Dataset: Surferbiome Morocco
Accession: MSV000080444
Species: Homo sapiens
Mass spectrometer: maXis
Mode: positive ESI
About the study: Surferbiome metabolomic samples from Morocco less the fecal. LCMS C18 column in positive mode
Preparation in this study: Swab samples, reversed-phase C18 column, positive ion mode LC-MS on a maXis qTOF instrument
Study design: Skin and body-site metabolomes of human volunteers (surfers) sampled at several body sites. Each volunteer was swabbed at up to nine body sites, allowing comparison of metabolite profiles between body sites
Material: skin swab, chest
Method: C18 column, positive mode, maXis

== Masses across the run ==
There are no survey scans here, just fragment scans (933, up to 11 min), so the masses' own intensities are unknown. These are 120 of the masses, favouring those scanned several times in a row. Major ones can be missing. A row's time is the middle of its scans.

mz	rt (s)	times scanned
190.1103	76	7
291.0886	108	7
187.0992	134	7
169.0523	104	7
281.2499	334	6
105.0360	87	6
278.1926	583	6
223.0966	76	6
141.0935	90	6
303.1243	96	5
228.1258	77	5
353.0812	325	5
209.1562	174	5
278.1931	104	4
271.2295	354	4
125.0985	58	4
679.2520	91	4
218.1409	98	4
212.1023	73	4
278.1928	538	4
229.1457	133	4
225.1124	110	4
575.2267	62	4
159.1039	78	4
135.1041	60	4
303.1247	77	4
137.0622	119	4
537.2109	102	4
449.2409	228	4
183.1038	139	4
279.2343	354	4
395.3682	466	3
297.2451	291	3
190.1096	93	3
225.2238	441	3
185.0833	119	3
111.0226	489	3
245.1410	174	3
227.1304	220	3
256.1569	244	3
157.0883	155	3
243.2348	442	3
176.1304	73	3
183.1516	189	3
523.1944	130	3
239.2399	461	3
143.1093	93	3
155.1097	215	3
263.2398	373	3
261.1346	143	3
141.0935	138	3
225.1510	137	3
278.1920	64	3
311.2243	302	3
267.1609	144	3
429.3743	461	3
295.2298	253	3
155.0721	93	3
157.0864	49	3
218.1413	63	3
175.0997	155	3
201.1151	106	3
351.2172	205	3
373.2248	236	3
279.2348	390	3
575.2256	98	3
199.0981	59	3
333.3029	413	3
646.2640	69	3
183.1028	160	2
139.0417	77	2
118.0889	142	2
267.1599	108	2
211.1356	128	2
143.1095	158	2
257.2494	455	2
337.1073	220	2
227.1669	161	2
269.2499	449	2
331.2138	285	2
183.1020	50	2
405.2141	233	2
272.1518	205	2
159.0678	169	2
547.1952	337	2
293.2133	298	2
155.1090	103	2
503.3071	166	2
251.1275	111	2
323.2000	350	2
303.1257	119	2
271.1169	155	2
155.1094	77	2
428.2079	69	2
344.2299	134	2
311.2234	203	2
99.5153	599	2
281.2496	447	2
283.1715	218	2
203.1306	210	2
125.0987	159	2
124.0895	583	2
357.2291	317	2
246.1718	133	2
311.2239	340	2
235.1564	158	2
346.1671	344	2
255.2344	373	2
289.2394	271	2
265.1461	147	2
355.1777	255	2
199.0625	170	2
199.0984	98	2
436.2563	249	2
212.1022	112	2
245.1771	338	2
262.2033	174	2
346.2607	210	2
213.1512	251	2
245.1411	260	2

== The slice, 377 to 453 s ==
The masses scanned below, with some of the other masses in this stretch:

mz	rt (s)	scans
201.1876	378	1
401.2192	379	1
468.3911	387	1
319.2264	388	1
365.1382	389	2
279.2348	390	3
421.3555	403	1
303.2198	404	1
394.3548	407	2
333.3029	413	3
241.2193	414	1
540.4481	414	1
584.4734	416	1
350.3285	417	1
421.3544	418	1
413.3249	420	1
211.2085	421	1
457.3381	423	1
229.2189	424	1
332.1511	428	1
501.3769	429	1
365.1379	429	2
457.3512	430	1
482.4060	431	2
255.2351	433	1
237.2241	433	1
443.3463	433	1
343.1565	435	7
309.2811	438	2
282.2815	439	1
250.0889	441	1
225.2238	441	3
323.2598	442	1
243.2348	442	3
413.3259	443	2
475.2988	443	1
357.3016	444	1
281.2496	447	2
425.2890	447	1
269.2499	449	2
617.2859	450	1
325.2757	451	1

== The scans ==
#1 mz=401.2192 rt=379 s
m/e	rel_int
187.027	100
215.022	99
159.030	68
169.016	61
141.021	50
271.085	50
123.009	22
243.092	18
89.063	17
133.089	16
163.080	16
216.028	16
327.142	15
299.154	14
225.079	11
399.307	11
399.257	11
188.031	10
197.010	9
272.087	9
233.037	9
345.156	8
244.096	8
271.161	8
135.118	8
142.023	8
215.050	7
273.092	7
C20H33O8+; most likely C20H32O8 as [M+H]+. No structure assigned. Confidence 0.93. Class: Carboxylic acids and derivatives.
Peaks:
- 345.156 C16H25O8+ (C4H8 lost)
- 299.154 C15H23O6+
- 271.085 C12H15O7+
- 225.079 C11H13O5+
- 215.022 C8H7O7+
- 197.010 C8H5O6+
- 187.027 C7H7O6+
- 169.016 C7H5O5+
- 159.030 C6H7O5+
- 135.118 C10H15+

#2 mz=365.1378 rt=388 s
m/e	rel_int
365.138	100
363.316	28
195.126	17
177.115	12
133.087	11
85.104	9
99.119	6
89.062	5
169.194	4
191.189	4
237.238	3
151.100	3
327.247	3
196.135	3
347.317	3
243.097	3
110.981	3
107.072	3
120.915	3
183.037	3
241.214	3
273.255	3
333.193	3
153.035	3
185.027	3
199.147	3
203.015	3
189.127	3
The ion is C20H22NaO5+. Another ion of the same compound would help confirm this.

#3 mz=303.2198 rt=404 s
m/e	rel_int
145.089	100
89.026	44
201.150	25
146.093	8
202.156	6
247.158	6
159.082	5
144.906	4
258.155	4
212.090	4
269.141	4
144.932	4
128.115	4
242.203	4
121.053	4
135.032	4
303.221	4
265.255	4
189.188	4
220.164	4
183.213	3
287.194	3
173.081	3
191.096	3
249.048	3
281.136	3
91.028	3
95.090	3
[M+H]+ of C16H30O5; best candidate, uncertain: dibutyl 2-butoxybutanedioate, CCCCOC(=O)CC(OCCCC)C(=O)OCCCC. Confidence 0.68.
Possible structures for C16H30O5 [M+H]+ (probability):
- 68% dibutyl 2-butoxybutanedioate, CCCCOC(=O)CC(OCCCC)C(=O)OCCCC
- 3% bis(2-methylpropyl) 2-(2-methylpropoxy)butanedioate, CC(C)COC(=O)CC(OCC(C)C)C(=O)OCC(C)C
- 29% other
Peaks:
- 303.221 C16H31O5+ precursor
- 247.158 C12H23O5+ (C4H8 lost)
- 201.150 C11H21O3+
- 159.082 C11H11O+
- 145.089 C7H13O3+
- 89.026 C3H5O3+

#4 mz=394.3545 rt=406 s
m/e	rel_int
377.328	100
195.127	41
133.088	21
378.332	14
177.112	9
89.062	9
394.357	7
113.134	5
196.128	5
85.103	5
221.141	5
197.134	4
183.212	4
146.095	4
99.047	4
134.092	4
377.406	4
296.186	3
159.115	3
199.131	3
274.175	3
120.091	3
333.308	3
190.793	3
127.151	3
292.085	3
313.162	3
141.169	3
C21H48NO5+; most likely C21H44O5 as [M+NH4]+. No structure assigned. Confidence 0.95. Class: Organooxygen compounds.
Possible structures for C21H44O5 [M+NH4]+ (probability):
- 24% 2-[2-[2-(2-tridecoxyethoxy)ethoxy]ethoxy]ethanol, CCCCCCCCCCCCCOCCOCCOCCOCCO
- 10% 2-[2-[2-[2-(11-methyldodecoxy)ethoxy]ethoxy]ethoxy]ethanol, CC(C)CCCCCCCCCCOCCOCCOCCOCCO
- 3% CCCCCCCCCC(C)CCOCCOCCOCCOCCO (in silico)
- 63% other
Peaks:
- 394.357 C21H48NO5+ precursor
- 377.328 C21H45O5+ (NH3 lost)
- 183.212 C13H27+
- 113.134 C8H17+
- 85.103 C6H13+

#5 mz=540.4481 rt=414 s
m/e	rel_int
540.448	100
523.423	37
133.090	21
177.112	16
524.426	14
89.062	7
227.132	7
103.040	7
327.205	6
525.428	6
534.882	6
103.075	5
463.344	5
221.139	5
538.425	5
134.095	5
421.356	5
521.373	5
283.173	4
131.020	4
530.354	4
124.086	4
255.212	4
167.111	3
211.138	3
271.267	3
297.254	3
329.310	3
Best ion formula, uncertain: C28H62NO8+. Confidence 0.57.
Peaks:
- 540.448 C28H62NO8+ precursor
- 523.423 C28H59O8+ (NH3 lost)
- 421.356 C23H49O6+
- 327.205 C14H31O8+
- 271.267 C17H35O2+
- 255.212 C19H27+
- 103.075 C5H11O2+
- 103.040 C4H7O3+

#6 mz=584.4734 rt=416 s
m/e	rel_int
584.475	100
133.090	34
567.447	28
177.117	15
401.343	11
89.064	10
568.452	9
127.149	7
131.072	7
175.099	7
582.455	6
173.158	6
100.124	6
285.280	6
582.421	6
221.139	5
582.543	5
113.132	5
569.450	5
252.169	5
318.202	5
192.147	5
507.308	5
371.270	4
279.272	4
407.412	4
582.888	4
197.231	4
Best ion formula, uncertain: C30H66NO9+. This scan alone may not settle the call.

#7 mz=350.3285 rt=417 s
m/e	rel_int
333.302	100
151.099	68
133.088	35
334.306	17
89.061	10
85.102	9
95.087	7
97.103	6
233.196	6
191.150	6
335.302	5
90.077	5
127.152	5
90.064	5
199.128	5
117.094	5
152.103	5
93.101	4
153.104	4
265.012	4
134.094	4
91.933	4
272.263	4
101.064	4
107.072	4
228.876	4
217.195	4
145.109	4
C19H44NO4+; most likely C19H40O4 as [M+NH4]+. No structure assigned. Confidence 0.94. Class: Organooxygen compounds.
Possible structures for C19H40O4 [M+NH4]+ (probability):
- 50% 2-[2-(2-tridecoxyethoxy)ethoxy]ethanol, CCCCCCCCCCCCCOCCOCCOCCO
- 8% 2-[2-[2-(11-methyldodecoxy)ethoxy]ethoxy]ethanol, CC(C)CCCCCCCCCCOCCOCCOCCO
- 42% other
Peaks:
- 333.302 C19H41O4+ (NH3 lost)
- 151.099 C6H15O4+
- 117.094 C6H13O2+
- 97.103 C7H13+
- 95.087 C7H11+
- 85.102 C6H13+

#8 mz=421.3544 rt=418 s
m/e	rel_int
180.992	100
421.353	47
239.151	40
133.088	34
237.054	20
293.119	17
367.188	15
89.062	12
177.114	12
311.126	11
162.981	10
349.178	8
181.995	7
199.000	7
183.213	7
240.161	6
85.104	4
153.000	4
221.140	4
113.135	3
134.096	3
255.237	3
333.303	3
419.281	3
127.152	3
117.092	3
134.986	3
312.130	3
C23H49O6+; most likely C23H48O6 as [M+H]+. No structure assigned. Much of the strong signal is not assigned to this ion.

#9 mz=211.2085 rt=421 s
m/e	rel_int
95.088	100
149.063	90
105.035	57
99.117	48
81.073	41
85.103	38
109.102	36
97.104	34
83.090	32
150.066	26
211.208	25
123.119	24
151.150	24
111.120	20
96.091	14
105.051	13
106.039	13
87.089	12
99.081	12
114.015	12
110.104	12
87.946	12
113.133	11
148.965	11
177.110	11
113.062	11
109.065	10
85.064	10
The ion is C14H27O+. This scan alone may not settle the call. Much of the strong signal is not assigned to this ion.

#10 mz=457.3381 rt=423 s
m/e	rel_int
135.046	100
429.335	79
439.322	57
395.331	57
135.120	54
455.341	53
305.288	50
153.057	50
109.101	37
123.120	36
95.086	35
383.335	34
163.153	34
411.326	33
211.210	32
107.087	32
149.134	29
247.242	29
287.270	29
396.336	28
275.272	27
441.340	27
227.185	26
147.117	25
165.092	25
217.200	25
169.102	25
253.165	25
Best ion formula, uncertain: C29H45O4+. This spectrum alone may not be enough to confirm it. Confidence 0.68.
Peaks:
- 439.322 C29H43O3+ (H2O lost)
- 411.326 C28H43O2+ (CH2O2 lost)
- 395.331 C28H43O+ (CH2O3 lost)
- 383.335 C27H43O+ (C2H2O3 lost)
- 305.288 C21H37O+
- 247.242 C18H31+
- 211.210 C14H27O+
- 169.102 C13H13+
- 165.092 C10H13O2+
- 153.057 C8H9O3+
- 149.134 C11H17+
- 147.117 C11H15+
- 135.046 C8H7O2+
- 109.101 C8H13+
- 107.087 C8H11+
- 95.086 C7H11+

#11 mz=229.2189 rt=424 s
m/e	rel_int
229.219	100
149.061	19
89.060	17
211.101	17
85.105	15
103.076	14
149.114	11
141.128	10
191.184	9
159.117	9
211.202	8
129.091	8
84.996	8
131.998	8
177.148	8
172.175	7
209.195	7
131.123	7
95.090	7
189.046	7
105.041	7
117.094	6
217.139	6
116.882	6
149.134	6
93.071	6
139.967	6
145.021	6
The ion is C14H29O2+. This scan alone may not settle the call.

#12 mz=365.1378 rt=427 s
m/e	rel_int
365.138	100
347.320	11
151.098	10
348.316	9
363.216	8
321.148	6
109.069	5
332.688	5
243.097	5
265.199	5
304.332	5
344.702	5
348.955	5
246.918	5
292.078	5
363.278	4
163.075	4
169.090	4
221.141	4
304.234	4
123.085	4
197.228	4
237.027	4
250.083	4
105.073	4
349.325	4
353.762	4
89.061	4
The ion is C20H22NaO5+. Another ion of the same compound would help confirm this.

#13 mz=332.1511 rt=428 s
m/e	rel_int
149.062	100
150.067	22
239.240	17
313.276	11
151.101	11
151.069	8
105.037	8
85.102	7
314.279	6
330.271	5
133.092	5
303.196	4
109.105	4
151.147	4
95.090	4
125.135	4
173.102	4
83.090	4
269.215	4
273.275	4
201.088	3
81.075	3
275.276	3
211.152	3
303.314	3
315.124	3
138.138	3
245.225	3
[M+NH4]+ of C18H18O5; best candidate, uncertain: Diethylene glycol dibenzoate, O=C(OCCOCCOC(=O)c1ccccc1)c1ccccc1. Confidence 0.66.
Possible structures for C18H18O5 [M+NH4]+ (probability):
- 66% Diethylene glycol dibenzoate, O=C(OCCOCCOC(=O)c1ccccc1)c1ccccc1
- 34% other
Peaks:
- 149.062 C9H9O2+
- 85.102 C6H13+

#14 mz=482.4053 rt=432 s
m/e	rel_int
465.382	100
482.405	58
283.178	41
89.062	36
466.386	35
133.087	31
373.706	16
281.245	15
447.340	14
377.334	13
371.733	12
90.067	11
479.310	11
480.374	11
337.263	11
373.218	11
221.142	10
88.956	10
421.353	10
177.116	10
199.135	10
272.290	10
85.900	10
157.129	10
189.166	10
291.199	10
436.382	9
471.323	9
Best ion formula, uncertain: C25H56NO7+. This scan alone may not settle the call. Confidence 0.64.
Possible structures for C25H52O7 [M+NH4]+ (probability):
- 18% CCCCCCCCCCCCCOCCOCCOCCOCCOCCOCCO
- 8% CC(C)CCCCCCCCCCOCCOCCOCCOCCOCCOCCO
- 74% other
Peaks:
- 482.405 C25H56NO7+ precursor
- 465.382 C25H53O7+ (NH3 lost)
- 421.353 C23H49O6+ (C2H7NO lost)
- 337.263 C17H37O6+
- 283.178 C12H27O7+
- 221.142 C10H21O5+
- 199.135 C11H19O3+
- 189.166 C14H21+

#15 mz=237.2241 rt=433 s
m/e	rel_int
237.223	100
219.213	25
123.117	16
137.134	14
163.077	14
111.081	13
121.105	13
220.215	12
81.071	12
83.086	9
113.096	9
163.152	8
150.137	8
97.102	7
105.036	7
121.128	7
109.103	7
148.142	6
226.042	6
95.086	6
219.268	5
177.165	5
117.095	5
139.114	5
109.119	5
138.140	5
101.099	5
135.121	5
The ion is C16H29O+.

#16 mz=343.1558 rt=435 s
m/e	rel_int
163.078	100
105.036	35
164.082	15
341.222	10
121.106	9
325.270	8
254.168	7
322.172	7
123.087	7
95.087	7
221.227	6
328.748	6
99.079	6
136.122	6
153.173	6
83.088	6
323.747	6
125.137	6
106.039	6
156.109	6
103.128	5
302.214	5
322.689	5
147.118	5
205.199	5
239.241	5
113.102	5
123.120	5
[M+H]+ of C20H22O5; best candidate, uncertain: Di(propylene glycol) dibenzoate, CC(COCC(C)OC(=O)c1ccccc1)OC(=O)c1ccccc1. Confidence 0.54.
Possible structures for C20H22O5 [M+H]+ (probability):
- 54% Di(propylene glycol) dibenzoate, CC(COCC(C)OC(=O)c1ccccc1)OC(=O)c1ccccc1
- 7% 2-(2-benzoyloxypropoxy)propyl benzoate, CC(COC(=O)c1ccccc1)OCC(C)OC(=O)c1ccccc1
- 7% 3-(3-benzoyloxypropoxy)propyl benzoate, O=C(OCCCOCCCOC(=O)c1ccccc1)c1ccccc1
- 32% other
Peaks:
- 163.078 C10H11O2+
- 147.118 C11H15+
- 105.036 C7H5O+
- 95.087 C7H11+

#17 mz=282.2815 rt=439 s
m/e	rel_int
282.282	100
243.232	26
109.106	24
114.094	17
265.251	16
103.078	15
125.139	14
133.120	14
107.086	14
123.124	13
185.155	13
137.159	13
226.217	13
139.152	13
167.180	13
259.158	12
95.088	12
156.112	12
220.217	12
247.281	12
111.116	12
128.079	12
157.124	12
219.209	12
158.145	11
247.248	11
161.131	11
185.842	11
Best ion formula, uncertain: C18H36NO+. Much of the strong signal is not assigned to this ion.

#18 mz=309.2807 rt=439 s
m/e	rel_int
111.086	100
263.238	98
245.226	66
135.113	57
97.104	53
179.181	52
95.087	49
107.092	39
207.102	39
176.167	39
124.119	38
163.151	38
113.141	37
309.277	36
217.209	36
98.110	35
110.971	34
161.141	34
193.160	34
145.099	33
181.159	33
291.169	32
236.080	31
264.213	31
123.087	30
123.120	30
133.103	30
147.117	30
The ion is C20H37O2+. Much of the strong signal is not assigned to this ion.

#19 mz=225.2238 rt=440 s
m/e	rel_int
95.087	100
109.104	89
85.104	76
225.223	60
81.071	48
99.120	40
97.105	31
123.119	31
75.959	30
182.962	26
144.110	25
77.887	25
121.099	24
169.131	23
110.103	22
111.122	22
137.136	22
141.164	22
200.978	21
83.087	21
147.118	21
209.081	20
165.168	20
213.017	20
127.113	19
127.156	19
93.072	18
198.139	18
The ion is C15H29O+. This scan alone may not settle the call. Much of the strong signal is not assigned to this ion.

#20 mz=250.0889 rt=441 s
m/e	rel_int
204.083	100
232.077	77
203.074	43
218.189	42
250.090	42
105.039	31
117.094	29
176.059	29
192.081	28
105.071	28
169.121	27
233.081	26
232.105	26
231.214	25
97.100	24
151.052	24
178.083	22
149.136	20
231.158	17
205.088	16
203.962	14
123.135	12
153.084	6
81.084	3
C16H12NO2+; most likely C16H11NO2 as [M+H]+. No structure assigned.

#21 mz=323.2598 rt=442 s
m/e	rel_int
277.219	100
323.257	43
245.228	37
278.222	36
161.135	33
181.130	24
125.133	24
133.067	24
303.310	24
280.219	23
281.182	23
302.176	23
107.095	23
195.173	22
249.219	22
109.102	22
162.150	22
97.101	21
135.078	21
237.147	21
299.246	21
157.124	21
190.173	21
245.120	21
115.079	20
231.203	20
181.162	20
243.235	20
Best ion formula, uncertain: C20H35O3+.

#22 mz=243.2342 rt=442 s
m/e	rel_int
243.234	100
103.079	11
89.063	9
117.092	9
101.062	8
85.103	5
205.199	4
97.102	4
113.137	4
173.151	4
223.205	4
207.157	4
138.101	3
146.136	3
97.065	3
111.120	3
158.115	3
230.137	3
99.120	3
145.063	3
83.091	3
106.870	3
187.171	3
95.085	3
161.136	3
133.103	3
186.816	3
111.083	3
C15H31O2+; most likely C15H30O2 as [M+H]+. No structure assigned.

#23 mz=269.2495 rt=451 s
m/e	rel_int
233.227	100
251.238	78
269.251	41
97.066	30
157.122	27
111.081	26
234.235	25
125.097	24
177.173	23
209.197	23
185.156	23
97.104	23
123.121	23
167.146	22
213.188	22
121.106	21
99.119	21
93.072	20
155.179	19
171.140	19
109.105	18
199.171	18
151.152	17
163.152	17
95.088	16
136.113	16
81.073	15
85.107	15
Best ion formula, uncertain: C17H33O2+. Confidence 0.90.
Peaks:
- 269.251 C17H33O2+ precursor
- 251.238 C17H31O+ (H2O lost)
- 233.227 C17H29+ (2 H2O lost)
- 213.188 C13H25O2+ (C4H8 lost)
- 199.171 C12H23O2+ (C5H10 lost)
- 185.156 C11H21O2+ (C6H12 lost)
- 171.140 C10H19O2+ (C7H14 lost)
- 167.146 C11H19O+
- 155.179 C11H23+
- 125.097 C8H13O+
- 111.081 C7H11O+
- 99.119 C7H15+
- 97.066 C6H9O+
- 95.088 C7H11+
- 93.072 C7H9+

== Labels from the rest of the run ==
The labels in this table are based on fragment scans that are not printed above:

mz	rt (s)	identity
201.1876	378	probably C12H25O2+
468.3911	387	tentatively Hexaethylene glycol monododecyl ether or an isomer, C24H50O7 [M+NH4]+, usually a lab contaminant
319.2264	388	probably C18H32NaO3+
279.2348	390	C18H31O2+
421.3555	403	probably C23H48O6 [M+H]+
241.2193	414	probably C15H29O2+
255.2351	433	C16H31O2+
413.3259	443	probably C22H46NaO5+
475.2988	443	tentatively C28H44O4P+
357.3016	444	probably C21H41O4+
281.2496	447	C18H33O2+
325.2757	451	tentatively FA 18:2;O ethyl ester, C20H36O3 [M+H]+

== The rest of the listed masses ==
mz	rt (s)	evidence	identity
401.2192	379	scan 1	probably C20H32O8 [M+H]+
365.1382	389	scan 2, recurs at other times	probably C20H22NaO5+ (perhaps background, or a peak's tail)
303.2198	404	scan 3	tentatively dibutyl 2-butoxybutanedioate, C16H30O5 [M+H]+, usually a lab contaminant
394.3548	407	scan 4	probably C21H44O5 [M+NH4]+
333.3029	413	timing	probably [M+H]+ of the molecule that gives 350.3285 (C19H40O4)
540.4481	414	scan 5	tentatively C28H62NO8+
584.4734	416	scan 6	tentatively C30H66NO9+
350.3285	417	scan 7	probably C19H40O4 [M+NH4]+
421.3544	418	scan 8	probably C23H48O6 [M+H]+ (the spectrum may be mixed)
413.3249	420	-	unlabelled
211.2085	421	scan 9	probably C14H27O+ (the spectrum may be mixed)
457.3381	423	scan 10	tentatively C29H45O4+
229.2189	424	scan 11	probably C14H29O2+
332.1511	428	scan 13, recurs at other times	tentatively Diethylene glycol dibenzoate, C18H18O5 [M+NH4]+, usually a lab contaminant (perhaps background, or a peak's tail)
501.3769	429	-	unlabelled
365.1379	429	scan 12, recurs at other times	probably C20H22NaO5+ (perhaps background, or a peak's tail)
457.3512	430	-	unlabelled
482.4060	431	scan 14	tentatively C25H56NO7+
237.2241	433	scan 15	probably C16H29O+
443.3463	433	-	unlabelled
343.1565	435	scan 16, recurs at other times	tentatively Di(propylene glycol) dibenzoate, C20H22O5 [M+H]+, usually a lab contaminant (perhaps background, or a peak's tail)
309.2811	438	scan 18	probably C20H37O2+ (the spectrum may be mixed)
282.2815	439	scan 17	tentatively C18H36NO+ (the spectrum may be mixed)
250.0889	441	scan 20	probably C16H11NO2 [M+H]+
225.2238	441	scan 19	probably C15H29O+ (the spectrum may be mixed)
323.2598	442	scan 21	tentatively C20H35O3+
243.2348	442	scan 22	probably C15H30O2 [M+H]+
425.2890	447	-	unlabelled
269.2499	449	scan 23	tentatively C17H33O2+
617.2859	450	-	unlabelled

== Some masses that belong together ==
- At 417 s, 2 masses probably come from one molecule, C19H40O4: 350.3285 [M+NH4]+ and 333.3029 [M+H]+.